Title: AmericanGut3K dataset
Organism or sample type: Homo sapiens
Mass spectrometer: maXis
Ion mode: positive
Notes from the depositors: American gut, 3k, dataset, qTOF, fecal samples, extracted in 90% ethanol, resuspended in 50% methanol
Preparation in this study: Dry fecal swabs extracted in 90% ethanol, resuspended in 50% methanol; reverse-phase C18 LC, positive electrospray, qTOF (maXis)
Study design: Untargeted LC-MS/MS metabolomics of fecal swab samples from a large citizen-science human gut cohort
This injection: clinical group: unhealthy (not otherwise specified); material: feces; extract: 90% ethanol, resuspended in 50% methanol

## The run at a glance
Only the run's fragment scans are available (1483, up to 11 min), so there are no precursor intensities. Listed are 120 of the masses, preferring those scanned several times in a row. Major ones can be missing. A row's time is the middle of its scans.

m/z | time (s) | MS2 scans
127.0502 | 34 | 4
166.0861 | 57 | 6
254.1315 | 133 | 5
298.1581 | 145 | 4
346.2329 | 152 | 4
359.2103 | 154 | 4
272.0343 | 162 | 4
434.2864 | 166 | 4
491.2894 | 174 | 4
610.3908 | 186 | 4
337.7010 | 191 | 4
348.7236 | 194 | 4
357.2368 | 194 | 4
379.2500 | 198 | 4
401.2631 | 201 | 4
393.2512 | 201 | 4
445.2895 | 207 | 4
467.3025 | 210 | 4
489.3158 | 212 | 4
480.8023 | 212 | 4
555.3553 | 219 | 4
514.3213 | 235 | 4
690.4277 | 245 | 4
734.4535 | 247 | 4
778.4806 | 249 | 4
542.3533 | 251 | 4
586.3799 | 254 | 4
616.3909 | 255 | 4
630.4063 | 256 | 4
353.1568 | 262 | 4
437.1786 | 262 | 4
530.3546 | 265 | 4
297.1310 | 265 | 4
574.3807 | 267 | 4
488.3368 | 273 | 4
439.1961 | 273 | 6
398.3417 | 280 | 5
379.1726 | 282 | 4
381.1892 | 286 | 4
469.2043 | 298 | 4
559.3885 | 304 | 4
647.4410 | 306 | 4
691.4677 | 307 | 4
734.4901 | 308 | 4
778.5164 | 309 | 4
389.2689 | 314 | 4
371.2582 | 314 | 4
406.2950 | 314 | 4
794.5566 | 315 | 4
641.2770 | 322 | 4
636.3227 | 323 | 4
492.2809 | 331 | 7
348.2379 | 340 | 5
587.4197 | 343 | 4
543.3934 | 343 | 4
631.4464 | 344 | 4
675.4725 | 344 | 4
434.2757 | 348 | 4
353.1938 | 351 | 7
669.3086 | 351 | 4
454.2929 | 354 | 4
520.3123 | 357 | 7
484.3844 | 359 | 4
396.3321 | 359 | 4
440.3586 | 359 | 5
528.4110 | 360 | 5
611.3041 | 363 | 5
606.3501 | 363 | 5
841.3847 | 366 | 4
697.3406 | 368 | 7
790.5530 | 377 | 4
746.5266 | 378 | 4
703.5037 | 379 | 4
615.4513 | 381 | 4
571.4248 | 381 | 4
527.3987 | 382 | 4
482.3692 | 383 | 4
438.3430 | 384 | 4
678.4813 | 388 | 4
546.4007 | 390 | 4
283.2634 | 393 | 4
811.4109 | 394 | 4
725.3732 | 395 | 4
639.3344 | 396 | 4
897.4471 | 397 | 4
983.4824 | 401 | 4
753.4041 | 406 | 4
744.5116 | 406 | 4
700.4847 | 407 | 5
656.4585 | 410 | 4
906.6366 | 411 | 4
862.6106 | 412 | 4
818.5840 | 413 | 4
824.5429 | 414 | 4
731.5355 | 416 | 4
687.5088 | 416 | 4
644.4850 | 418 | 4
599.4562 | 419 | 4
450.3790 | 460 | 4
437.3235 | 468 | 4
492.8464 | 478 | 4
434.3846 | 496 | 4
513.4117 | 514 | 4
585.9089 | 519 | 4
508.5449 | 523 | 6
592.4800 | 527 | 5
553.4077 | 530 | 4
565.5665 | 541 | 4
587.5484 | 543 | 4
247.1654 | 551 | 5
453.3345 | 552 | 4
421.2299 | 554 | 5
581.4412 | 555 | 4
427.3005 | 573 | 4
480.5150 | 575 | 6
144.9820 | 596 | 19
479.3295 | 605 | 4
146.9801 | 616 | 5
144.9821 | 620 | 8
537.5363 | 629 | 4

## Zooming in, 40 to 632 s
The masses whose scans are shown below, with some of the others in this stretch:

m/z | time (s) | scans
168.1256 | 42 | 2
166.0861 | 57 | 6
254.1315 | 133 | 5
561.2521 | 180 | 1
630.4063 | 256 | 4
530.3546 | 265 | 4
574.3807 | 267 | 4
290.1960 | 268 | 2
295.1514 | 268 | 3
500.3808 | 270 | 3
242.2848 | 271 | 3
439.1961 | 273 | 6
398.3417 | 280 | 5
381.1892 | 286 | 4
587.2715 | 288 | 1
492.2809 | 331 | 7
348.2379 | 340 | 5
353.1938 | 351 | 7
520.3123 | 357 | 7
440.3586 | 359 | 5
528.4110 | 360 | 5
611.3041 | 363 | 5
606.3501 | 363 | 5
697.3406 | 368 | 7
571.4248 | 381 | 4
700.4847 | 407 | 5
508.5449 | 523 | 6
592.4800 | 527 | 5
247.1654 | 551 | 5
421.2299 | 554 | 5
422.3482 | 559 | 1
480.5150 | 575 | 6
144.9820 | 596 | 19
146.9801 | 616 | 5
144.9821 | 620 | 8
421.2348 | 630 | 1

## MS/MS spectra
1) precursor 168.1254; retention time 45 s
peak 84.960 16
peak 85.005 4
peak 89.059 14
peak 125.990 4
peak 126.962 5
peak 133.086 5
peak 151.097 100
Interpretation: Unassigned.

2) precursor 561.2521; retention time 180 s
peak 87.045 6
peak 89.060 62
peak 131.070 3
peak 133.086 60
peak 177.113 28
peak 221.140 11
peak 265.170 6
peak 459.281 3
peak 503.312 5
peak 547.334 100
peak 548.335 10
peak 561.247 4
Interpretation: Fragments with one fitting formula: 89.060 C4H9O2+. Commonly read as 89.060 (polyethylene glycol unit), though other structures fit.

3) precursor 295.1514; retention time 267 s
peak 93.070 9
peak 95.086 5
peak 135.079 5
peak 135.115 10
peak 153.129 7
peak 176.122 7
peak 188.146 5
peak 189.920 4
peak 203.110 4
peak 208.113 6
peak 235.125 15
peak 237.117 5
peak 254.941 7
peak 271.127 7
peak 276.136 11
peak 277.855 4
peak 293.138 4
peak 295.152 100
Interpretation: Ion formula probably C14H24NaO5+. This scan alone may not settle the call.

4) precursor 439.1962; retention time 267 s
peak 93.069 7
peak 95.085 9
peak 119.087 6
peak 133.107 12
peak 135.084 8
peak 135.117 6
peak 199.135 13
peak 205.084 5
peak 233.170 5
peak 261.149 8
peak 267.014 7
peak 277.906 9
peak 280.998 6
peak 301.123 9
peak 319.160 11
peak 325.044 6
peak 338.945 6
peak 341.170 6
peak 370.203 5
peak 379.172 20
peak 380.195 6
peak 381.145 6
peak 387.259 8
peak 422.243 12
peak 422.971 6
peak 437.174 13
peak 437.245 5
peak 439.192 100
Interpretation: Ion formula probably C20H32NaO9+. This scan alone may not settle the call.

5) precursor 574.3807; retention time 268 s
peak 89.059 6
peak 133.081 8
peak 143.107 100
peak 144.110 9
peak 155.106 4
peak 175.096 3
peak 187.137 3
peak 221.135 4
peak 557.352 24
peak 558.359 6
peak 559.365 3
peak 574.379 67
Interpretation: Composition C26H56NO12+; not identified further. This scan alone may not settle the call.

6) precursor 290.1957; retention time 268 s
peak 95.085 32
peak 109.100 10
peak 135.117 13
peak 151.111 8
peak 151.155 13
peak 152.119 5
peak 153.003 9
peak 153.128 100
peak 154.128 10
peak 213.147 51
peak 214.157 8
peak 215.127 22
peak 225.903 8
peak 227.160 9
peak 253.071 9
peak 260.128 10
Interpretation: Ion formula probably C14H28NO5+. (p = 0.63).
Peak formulas, by exact mass:
95.085 = C7H11+
135.117 = C10H15+
151.111 = C10H15O+
153.128 = C10H17O+
213.147 = C12H21O3+
215.127 = C11H19O4+

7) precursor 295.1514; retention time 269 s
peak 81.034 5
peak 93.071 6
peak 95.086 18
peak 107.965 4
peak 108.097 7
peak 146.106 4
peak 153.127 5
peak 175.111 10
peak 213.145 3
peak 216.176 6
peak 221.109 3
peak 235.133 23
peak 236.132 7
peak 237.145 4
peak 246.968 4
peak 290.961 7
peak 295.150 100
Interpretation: Ion formula probably C14H24NaO5+. (p = 0.69).
Peak formulas, by exact mass:
81.034 = C5H5O+
95.086 = C7H11+
153.127 = C10H17O+
175.111 = C12H15O+
213.145 = C10H22NaO3+
235.133 = C14H19O3+
237.145 = C12H22NaO3+
295.150 = C14H24NaO5+ (precursor)
Structure candidates for C14H24O5 [M+Na]+, most likely first:
CC(=O)OC1CC(C(C)(C)O)C(OC(C)=O)CC1C: 30%
something else: 70%

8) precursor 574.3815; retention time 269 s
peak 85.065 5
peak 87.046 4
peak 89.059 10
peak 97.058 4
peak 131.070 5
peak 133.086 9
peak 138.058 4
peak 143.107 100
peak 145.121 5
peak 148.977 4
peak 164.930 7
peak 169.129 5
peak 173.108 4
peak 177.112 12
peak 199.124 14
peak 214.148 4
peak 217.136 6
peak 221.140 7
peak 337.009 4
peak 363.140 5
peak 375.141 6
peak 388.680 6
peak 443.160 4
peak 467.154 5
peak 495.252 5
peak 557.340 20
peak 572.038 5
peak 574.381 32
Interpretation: Ion formula probably C26H56NO12+. (p = 0.66).
Peak formulas, by exact mass:
85.065 = C5H9O+
89.059 = C4H9O2+
131.070 = C6H11O3+
143.107 = C8H15O2+
177.112 = C8H17O4+
574.381 = C26H56NO12+ (precursor)

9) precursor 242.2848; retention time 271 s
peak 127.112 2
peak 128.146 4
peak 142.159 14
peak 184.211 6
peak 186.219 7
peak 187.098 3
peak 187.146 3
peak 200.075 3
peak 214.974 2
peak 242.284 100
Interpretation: Composition C16H36N+; not identified further. This scan alone may not settle the call.

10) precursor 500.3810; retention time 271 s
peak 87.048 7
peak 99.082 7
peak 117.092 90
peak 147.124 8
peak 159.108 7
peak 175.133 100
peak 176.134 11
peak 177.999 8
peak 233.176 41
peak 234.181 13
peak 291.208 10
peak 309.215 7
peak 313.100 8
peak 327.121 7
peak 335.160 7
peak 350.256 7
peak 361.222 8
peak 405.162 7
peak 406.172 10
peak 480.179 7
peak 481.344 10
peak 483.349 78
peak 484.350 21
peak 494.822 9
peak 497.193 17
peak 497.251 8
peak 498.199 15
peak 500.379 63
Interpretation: [M+NH4]+ of C24H50O9; best candidate, uncertain: PPG (8), CC(O)COC(C)COC(C)COC(C)COC(C)COC(C)COC(C)COC(C)CO. (p = 0.54).
Peak formulas, by exact mass:
117.092 = C6H13O2+
175.133 = C9H19O3+
233.176 = C12H25O4+
483.349 = C24H51O9+
500.379 = C24H54NO9+ (precursor)
Structure candidates for C24H50O9 [M+NH4]+, most likely first:
PPG (8), CC(O)COC(C)COC(C)COC(C)COC(C)COC(C)COC(C)COC(C)CO: 54%
something else: 46%

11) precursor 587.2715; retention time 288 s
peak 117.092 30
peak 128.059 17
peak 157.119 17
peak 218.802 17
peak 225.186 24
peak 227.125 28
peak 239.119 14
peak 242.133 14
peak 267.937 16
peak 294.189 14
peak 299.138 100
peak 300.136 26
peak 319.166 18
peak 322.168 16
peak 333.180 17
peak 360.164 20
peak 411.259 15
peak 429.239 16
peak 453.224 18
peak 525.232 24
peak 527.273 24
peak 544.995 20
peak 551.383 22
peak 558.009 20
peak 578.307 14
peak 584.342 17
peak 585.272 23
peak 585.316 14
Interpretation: Ion formula probably C28H43O13+. This ion alone may not settle the call. Some main peaks are unassigned, so the spectrum may be mixed.

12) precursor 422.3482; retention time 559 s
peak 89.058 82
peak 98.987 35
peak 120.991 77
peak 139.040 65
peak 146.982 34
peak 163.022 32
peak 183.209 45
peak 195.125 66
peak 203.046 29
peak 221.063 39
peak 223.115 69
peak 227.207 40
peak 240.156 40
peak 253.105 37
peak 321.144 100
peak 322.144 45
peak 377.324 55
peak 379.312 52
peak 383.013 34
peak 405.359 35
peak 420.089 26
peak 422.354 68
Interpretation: Ion formula probably C22H48NO6+. This ion alone may not settle the call.

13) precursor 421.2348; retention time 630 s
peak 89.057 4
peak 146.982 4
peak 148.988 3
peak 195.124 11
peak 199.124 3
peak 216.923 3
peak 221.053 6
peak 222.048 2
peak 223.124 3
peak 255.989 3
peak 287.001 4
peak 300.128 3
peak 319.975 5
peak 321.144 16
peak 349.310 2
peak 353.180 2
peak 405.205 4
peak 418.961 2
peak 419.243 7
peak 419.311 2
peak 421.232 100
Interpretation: Likely Tri(butoxyethyl)phosphate, CCCCOCCOP(=O)(OCCOCCCC)OCCOCCCC (C18H39O7P, [M+Na]+).

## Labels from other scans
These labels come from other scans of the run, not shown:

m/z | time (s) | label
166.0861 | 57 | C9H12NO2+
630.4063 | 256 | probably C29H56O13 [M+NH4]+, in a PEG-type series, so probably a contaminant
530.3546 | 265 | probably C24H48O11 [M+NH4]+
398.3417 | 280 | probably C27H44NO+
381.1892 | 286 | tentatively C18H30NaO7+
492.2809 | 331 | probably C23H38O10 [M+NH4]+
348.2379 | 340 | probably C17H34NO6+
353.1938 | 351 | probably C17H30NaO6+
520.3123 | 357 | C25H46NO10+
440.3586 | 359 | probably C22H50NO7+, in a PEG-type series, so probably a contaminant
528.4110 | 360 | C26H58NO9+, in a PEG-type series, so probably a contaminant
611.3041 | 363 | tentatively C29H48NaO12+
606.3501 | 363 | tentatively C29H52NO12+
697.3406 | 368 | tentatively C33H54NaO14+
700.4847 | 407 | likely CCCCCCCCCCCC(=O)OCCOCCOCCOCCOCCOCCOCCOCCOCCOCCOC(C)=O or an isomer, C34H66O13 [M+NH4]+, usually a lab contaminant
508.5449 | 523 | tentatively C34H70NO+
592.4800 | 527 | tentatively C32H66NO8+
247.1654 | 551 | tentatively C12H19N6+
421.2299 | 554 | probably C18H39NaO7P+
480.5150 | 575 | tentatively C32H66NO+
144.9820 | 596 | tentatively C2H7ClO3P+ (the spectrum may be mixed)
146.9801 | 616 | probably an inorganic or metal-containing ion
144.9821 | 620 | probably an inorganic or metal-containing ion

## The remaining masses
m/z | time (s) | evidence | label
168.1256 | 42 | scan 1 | not assigned
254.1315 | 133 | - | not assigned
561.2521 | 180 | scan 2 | not assigned
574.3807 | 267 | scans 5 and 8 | probably C26H56NO12+
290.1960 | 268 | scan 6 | tentatively C14H28NO5+
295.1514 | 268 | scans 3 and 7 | tentatively C14H24NaO5+
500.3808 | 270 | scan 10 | tentatively PPG (8), C24H50O9 [M+NH4]+, usually a lab contaminant
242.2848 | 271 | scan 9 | probably C16H36N+
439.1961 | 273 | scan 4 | tentatively C20H32NaO9+
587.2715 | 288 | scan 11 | tentatively C28H43O13+ (the spectrum may be mixed)
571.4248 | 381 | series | probably an ethoxylated polymer, one of a series with steps of C2H4O
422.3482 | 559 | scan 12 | tentatively C22H48NO6+
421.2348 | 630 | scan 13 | likely Tri(butoxyethyl)phosphate, C18H39O7P [M+Na]+, usually a lab contaminant